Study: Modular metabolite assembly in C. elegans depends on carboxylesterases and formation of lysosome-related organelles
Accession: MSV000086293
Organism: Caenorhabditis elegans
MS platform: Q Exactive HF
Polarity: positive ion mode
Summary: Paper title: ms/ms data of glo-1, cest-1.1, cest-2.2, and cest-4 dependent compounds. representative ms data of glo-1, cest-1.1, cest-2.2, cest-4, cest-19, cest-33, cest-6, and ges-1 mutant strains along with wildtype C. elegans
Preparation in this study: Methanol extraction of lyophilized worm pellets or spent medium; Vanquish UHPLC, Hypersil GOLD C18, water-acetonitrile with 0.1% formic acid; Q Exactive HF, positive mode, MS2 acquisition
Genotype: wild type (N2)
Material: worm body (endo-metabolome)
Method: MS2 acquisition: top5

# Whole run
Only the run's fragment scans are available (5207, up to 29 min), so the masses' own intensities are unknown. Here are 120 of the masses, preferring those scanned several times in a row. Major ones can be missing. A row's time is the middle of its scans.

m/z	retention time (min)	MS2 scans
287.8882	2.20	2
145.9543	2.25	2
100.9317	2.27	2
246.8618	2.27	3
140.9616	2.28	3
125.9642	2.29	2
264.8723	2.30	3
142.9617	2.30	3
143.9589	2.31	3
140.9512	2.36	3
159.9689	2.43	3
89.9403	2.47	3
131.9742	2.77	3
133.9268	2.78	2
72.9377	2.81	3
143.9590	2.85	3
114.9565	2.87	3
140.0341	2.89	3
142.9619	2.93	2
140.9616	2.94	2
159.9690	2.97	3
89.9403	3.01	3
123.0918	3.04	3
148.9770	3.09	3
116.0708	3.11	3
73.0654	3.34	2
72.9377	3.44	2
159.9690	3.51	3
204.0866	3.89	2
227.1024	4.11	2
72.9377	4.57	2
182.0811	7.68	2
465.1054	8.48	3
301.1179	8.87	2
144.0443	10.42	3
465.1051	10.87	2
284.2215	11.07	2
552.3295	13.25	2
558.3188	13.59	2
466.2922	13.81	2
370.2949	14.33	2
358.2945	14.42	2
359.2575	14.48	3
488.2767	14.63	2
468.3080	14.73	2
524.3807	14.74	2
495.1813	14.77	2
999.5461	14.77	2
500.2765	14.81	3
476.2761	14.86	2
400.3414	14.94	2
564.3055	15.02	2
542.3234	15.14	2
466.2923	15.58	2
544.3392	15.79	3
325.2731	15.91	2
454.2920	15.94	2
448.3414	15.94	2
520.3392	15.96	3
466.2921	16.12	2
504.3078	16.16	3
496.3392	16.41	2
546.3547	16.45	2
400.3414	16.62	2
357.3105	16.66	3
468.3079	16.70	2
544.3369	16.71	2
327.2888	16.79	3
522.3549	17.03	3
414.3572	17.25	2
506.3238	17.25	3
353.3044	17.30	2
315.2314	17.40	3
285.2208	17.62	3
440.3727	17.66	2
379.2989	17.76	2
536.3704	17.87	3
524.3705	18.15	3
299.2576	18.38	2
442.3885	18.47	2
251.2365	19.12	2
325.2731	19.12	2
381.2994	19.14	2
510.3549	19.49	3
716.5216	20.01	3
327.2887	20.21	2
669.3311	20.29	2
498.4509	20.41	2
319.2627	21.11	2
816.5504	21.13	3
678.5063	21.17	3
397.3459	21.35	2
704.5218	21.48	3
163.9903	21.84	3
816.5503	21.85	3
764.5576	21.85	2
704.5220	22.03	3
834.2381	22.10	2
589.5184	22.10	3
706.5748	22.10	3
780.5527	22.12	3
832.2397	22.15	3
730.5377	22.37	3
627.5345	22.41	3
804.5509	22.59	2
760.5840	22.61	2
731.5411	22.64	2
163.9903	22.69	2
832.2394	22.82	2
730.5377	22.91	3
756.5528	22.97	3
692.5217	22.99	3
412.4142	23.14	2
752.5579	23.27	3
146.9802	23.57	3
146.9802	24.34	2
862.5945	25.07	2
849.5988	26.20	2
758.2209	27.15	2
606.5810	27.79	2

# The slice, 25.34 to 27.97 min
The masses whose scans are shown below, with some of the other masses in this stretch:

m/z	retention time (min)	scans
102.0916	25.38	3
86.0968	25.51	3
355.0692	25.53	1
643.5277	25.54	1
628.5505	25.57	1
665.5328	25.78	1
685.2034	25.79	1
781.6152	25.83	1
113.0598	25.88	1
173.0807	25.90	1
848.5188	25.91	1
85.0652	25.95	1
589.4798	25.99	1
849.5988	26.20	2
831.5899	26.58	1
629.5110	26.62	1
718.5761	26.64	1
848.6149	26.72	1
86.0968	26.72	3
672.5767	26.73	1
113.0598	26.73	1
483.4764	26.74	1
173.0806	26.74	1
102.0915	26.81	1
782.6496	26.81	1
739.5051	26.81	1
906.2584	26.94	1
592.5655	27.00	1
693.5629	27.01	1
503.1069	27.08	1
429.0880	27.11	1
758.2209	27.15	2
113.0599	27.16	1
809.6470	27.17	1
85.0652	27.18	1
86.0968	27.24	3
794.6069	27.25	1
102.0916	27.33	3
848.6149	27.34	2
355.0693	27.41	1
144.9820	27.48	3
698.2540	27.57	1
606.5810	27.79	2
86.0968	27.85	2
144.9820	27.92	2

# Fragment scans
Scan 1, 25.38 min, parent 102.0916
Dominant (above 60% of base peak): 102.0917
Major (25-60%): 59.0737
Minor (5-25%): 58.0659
Likely Glycine betaine aldehyde, C[N+](C)(C)CC=O or a close isomer (C5H12NO, [M]+).
Possible structures for C5H12NO [M]+ (probability): Glycine betaine aldehyde, C[N+](C)(C)CC=O 0.48; not listed 0.52
Peak assignments: 58.0659 = C3H8N+ loss of C2H4O; 102.0917 = C5H12NO+ (precursor)

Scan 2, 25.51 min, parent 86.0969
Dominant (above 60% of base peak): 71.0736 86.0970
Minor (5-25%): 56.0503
Best ion formula, uncertain: C5H12N+.
Possible structures (probability): n,n,n-trimethylethenaminium, C=C[N+](C)(C)C as [M]+ 0.17; diethyl(methanidylidene)azanium, [CH-]=[N+](CC)CC as [M+H]+ 0.07; N-ethenyl-N-methylethanamine, C=CN(C)CC as [M+H]+ 0.03; not listed 0.73
Peak assignments: 56.0503 = C3H6N+ loss of C2H6; 86.0970 = C5H12N+ (precursor)

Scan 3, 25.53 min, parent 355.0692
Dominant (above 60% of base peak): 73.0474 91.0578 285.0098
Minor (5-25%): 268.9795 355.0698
Likely siloxane background ion.

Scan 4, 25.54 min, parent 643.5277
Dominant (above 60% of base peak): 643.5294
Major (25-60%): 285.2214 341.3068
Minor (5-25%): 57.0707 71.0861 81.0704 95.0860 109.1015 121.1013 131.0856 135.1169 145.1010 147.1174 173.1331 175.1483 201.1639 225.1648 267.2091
Ion formula C41H71O5+; adduct and structure open. Likely class: Glycerolipids.
Peak assignments: 57.0707 = C4H9+; 71.0861 = C5H11+; 81.0704 = C6H9+; 95.0860 = C7H11+; 109.1015 = C8H13+; 121.1013 = C9H13+; 131.0856 = C10H11+; 135.1169 = C10H15+; 145.1010 = C11H13+; 147.1174 = C11H15+; 173.1331 = C13H17+; 175.1483 = C13H19+; 201.1639 = C15H21+; 225.1648 = C17H21+; 285.2214 = C20H29O+; 341.3068 = C21H41O3+; 643.5294 = C41H71O5+ (precursor)

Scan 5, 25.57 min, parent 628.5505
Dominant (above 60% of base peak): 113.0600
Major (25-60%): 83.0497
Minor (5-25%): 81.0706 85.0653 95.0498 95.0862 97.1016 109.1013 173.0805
Ion C37H74NO6+, likely [M+NH4]+ of C37H70O6; structure open.
Peak assignments: 81.0706 = C6H9+; 83.0497 = C5H7O+; 85.0653 = C5H9O+; 95.0498 = C6H7O+; 95.0862 = C7H11+; 97.1016 = C7H13+; 109.1013 = C8H13+; 113.0600 = C6H9O2+; 173.0805 = C8H13O4+

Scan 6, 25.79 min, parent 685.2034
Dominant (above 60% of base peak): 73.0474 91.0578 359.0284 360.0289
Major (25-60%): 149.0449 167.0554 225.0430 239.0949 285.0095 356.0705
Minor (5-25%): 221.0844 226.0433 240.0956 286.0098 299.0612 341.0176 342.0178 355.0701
Likely siloxane background ion.

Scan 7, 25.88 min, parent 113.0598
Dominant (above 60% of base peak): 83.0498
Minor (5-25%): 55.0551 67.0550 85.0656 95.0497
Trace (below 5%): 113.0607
Ion formula C6H9O2+; adduct and structure open.
Peak assignments: 55.0551 = C4H7+ loss of C2H2O2; 67.0550 = C5H7+ loss of CH2O2; 83.0498 = C5H7O+ loss of CH2O; 85.0656 = C5H9O+ loss of CO; 95.0497 = C6H7O+ loss of H2O; 113.0607 = C6H9O2+ (precursor)

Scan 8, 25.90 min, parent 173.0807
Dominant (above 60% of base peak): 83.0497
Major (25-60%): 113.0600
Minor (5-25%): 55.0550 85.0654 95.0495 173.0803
Ion formula C8H13O4+; adduct and structure open.
Peak assignments: 55.0550 = C4H7+ loss of C4H6O4; 83.0497 = C5H7O+ loss of C3H6O3; 85.0654 = C5H9O+ loss of C3H4O3; 95.0495 = C6H7O+ loss of C2H6O3; 113.0600 = C6H9O2+ loss of C2H4O2; 173.0803 = C8H13O4+ (precursor)

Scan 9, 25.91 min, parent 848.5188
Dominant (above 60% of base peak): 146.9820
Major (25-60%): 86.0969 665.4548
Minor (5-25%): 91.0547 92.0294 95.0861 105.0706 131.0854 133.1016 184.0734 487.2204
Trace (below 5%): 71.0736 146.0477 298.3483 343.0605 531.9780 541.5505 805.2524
Ion C48H76NNaO8P+, likely [M+Na]+ of C48H76NO8P; structure open. Likely class: Glycerophospholipids.
Peak assignments: 86.0969 = C5H12N+; 91.0547 = C7H7+; 95.0861 = C7H11+; 105.0706 = C8H9+; 131.0854 = C10H11+; 133.1016 = C10H13+; 146.9820 = C2H5NaO4P+; 298.3483 = C20H44N+; 343.0605 = C21H11O5+

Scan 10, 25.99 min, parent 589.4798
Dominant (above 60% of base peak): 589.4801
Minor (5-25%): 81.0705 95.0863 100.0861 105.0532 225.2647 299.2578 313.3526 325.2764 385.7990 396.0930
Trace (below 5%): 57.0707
Best ion formula, uncertain: C35H66NaO5+.

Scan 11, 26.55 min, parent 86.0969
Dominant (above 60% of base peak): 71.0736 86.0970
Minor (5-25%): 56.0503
Best ion formula, uncertain: C5H12N+.
Possible structures (probability): n,n,n-trimethylethenaminium, C=C[N+](C)(C)C as [M]+ 0.17; diethyl(methanidylidene)azanium, [CH-]=[N+](CC)CC as [M+H]+ 0.07; N-ethenyl-N-methylethanamine, C=CN(C)CC as [M+H]+ 0.03; not listed 0.73
Peak assignments: 56.0503 = C3H6N+ loss of C2H6; 86.0970 = C5H12N+ (precursor)

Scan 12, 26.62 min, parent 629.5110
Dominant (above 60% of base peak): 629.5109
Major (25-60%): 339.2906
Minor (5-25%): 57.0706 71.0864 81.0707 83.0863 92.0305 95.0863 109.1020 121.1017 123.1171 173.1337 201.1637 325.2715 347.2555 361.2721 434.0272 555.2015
Best ion formula, uncertain: C38H70NaO5+.
Peak assignments: 57.0706 = C4H9+; 71.0864 = C5H11+; 81.0707 = C6H9+; 83.0863 = C6H11+; 95.0863 = C7H11+; 109.1020 = C8H13+; 121.1017 = C9H13+; 123.1171 = C9H15+; 173.1337 = C13H17+; 201.1637 = C15H21+; 325.2715 = C18H38NaO3+; 339.2906 = C21H39O3+; 361.2721 = C21H38NaO3+; 629.5109 = C38H70NaO5+ (precursor)

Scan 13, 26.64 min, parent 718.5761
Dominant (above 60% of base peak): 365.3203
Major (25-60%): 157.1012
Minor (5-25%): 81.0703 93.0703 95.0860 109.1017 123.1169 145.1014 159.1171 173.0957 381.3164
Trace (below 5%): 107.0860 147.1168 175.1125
Formula candidates: C47H76NO4+, score 0.51. Top candidate: [M+NH4]+ of C47H72O4. Under C47H76NO4+: fragments: 381.3164 C27H41O+, 365.3203 C27H41+, 175.1125 C12H15O+, 173.0957 C12H13O+, 159.1171 C12H15+, 157.1012 C12H13+, 147.1168 C11H15+, 145.1014 C11H13+, 123.1169 C9H15+, 109.1017 C8H13+, 107.0860 C8H11+, 95.0860 C7H11+, 93.0703 C7H9+, 81.0703 C6H9+. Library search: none.

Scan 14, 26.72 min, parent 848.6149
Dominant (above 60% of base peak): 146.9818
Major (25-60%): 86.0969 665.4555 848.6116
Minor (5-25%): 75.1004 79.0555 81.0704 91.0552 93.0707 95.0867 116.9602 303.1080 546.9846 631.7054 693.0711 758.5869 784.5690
Fragments with one fitting formula: 93.0707 C7H9+, 86.0969 C5H12N+, 81.0704 C6H9+. Commonly read as 86.0969 (leucine or isoleucine immonium), though other structures fit. No confident formula. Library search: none.

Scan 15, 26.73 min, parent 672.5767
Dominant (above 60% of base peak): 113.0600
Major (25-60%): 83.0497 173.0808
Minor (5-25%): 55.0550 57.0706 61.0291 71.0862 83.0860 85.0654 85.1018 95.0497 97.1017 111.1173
Ion C39H78NO7+, likely [M+NH4]+ of C39H74O7; structure open.
Peak assignments: 55.0550 = C4H7+; 57.0706 = C4H9+; 61.0291 = C2H5O2+; 71.0862 = C5H11+; 83.0497 = C5H7O+; 83.0860 = C6H11+; 85.0654 = C5H9O+; 85.1018 = C6H13+; 95.0497 = C6H7O+; 97.1017 = C7H13+; 111.1173 = C8H15+; 113.0600 = C6H9O2+; 173.0808 = C8H13O4+

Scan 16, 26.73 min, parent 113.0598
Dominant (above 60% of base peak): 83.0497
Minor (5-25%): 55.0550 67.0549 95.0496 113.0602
Ion formula C6H9O2+; adduct and structure open.
Peak assignments: 55.0550 = C4H7+ loss of C2H2O2; 67.0549 = C5H7+ loss of CH2O2; 83.0497 = C5H7O+ loss of CH2O; 95.0496 = C6H7O+ loss of H2O; 113.0602 = C6H9O2+ (precursor)

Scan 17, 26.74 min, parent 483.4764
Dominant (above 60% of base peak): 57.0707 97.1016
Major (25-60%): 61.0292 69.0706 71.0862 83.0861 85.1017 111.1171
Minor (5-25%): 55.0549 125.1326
Ion C31H63O3+, likely [M+H]+ of C31H62O3; structure open. Likely class: Fatty Acyls.
Possible structures for C31H62O3 [M+H]+ (probability): CC(=O)OCCCCCCCCCCCCCCCCCCCCCCCCCCCCCO (in silico) 0.14; 3-hydroxy-2,4-dimethylheptacosyl acetate, CCCCCCCCCCCCCCCCCCCCCCCC(C)C(O)C(C)COC(C)=O 0.04; not listed 0.82
Peak assignments: 55.0549 = C4H7+; 57.0707 = C4H9+; 61.0292 = C2H5O2+; 69.0706 = C5H9+; 71.0862 = C5H11+; 83.0861 = C6H11+; 85.1017 = C6H13+; 97.1016 = C7H13+; 111.1171 = C8H15+; 125.1326 = C9H17+

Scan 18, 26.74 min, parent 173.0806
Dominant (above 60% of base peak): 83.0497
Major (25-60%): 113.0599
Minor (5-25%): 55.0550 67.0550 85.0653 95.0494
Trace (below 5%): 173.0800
Ion formula C8H13O4+; adduct and structure open.
Peak assignments: 55.0550 = C4H7+ loss of C4H6O4; 67.0550 = C5H7+ loss of C3H6O4; 83.0497 = C5H7O+ loss of C3H6O3; 85.0653 = C5H9O+ loss of C3H4O3; 95.0494 = C6H7O+ loss of C2H6O3; 113.0599 = C6H9O2+ loss of C2H4O2; 173.0800 = C8H13O4+ (precursor)

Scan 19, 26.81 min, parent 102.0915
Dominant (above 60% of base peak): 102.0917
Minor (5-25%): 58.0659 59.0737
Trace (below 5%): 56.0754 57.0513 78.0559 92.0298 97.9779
Best ion formula, uncertain: C5H12NO+.
Peak assignments: 58.0659 = C3H8N+ loss of C2H4O; 102.0917 = C5H12NO+ (precursor)

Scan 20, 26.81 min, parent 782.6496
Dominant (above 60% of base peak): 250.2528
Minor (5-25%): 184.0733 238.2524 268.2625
Ion formula C46H88NO8+; adduct and structure open.

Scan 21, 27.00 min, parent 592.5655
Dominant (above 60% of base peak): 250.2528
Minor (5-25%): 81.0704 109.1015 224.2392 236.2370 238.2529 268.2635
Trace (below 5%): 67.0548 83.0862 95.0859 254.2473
Ion formula C38H74NO3+; adduct and structure open.

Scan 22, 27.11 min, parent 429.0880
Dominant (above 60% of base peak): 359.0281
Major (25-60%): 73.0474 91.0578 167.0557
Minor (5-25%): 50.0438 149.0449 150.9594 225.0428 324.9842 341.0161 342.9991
Likely siloxane background ion.

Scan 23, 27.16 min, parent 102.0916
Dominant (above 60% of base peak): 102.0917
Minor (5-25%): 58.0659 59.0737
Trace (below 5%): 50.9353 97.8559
Best ion formula, uncertain: C5H12NO+.
Peak assignments: 58.0659 = C3H8N+ loss of C2H4O; 102.0917 = C5H12NO+ (precursor)

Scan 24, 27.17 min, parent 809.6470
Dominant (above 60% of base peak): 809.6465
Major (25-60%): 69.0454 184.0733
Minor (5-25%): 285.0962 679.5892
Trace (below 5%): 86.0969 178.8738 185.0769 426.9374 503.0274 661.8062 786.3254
Fragments with one fitting formula: 86.0969 C5H12N+, 69.0454 C3H5N2+. No confident formula. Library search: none.

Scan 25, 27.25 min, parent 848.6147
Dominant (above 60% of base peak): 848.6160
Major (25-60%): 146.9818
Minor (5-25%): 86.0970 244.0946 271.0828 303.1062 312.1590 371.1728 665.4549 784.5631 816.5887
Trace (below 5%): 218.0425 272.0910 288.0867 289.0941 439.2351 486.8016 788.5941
Best ion formula, uncertain: C49H87NO8P+. This scan alone may not settle the call.

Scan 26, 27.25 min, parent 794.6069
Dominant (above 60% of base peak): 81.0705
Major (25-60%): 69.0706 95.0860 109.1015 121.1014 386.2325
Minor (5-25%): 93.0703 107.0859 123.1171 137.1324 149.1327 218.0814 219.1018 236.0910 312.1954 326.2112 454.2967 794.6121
Fragments with one fitting formula: 149.1327 C11H17+, 137.1324 C10H17+, 123.1171 C9H15+, 121.1014 C9H13+, 109.1015 C8H13+, 107.0859 C8H11+, 95.0860 C7H11+, 93.0703 C7H9+, 81.0705 C6H9+, 69.0706 C5H9+. No confident formula. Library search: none.

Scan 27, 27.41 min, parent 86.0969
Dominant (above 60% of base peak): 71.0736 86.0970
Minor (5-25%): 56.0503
Best ion formula, uncertain: C5H12N+.
Possible structures (probability): n,n,n-trimethylethenaminium, C=C[N+](C)(C)C as [M]+ 0.17; diethyl(methanidylidene)azanium, [CH-]=[N+](CC)CC as [M+H]+ 0.07; N-ethenyl-N-methylethanamine, C=CN(C)CC as [M+H]+ 0.03; not listed 0.73
Peak assignments: 56.0503 = C3H6N+ loss of C2H6; 86.0970 = C5H12N+ (precursor)

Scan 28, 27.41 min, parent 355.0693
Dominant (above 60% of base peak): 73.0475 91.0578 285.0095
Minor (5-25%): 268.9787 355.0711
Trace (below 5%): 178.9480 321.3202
Likely siloxane background ion.

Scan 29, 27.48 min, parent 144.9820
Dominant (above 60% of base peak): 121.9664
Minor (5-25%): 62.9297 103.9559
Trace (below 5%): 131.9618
Likely inorganic or metal-containing ion.

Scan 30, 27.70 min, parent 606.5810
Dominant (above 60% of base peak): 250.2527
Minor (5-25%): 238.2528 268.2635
Ion formula C39H76NO3+; adduct and structure open.

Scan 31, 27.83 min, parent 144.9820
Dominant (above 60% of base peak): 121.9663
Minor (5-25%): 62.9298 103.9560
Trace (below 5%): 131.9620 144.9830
Likely inorganic or metal-containing ion.

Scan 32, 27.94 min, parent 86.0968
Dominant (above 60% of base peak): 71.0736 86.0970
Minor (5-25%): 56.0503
Best ion formula, uncertain: C5H12N+.
Possible structures (probability): n,n,n-trimethylethenaminium, C=C[N+](C)(C)C as [M]+ 0.17; diethyl(methanidylidene)azanium, [CH-]=[N+](CC)CC as [M+H]+ 0.07; N-ethenyl-N-methylethanamine, C=CN(C)CC as [M+H]+ 0.03; not listed 0.73
Peak assignments: 56.0503 = C3H6N+ loss of C2H6; 86.0970 = C5H12N+ (precursor)

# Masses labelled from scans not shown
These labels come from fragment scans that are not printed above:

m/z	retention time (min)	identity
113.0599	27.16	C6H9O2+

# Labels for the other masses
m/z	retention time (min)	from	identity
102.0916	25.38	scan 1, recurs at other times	likely Glycine betaine aldehyde or an isomer, C5H12NO [M]+ (perhaps background, or a peak's tail)
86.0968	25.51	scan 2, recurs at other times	tentatively C5H12N+ (perhaps background, or a peak's tail)
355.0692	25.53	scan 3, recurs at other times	probably a siloxane background ion (perhaps background, or a peak's tail)
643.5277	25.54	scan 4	C41H71O5+
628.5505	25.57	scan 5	probably C37H70O6 [M+NH4]+
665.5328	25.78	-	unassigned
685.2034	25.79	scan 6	probably a siloxane background ion
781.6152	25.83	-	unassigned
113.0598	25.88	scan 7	C6H9O2+
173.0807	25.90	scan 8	C8H13O4+
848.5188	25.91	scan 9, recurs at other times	probably C48H76NO8P [M+Na]+ (perhaps background, or a peak's tail)
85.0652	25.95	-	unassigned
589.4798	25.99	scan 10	tentatively C35H66NaO5+
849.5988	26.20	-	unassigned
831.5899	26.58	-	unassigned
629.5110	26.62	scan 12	tentatively C38H70NaO5+
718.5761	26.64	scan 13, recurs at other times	unassigned (perhaps background, or a peak's tail)
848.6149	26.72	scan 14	unassigned
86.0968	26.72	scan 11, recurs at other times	tentatively C5H12N+ (perhaps background, or a peak's tail)
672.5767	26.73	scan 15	probably C39H74O7 [M+NH4]+
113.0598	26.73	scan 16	C6H9O2+
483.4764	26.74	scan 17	probably C31H62O3 [M+H]+
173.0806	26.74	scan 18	C8H13O4+
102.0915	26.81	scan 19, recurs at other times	tentatively C5H12NO+ (perhaps background, or a peak's tail)
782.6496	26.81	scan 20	probably C46H88NO8+
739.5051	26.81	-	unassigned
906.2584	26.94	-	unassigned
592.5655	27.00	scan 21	probably C38H74NO3+
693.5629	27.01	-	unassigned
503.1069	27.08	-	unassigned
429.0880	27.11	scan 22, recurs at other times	probably a siloxane background ion (perhaps background, or a peak's tail)
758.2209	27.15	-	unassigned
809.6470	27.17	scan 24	unassigned
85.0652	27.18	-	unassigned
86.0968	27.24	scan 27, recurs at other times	tentatively C5H12N+ (perhaps background, or a peak's tail)
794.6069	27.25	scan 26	unassigned
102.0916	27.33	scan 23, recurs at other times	tentatively C5H12NO+ (perhaps background, or a peak's tail)
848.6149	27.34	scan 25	tentatively C49H87NO8P+
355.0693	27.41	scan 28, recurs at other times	probably a siloxane background ion (perhaps background, or a peak's tail)
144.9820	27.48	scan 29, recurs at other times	probably an inorganic or metal-containing ion (perhaps background, or a peak's tail)
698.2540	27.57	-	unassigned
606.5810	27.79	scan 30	probably C39H76NO3+
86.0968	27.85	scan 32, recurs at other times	tentatively C5H12N+ (perhaps background, or a peak's tail)
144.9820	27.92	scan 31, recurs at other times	probably an inorganic or metal-containing ion (perhaps background, or a peak's tail)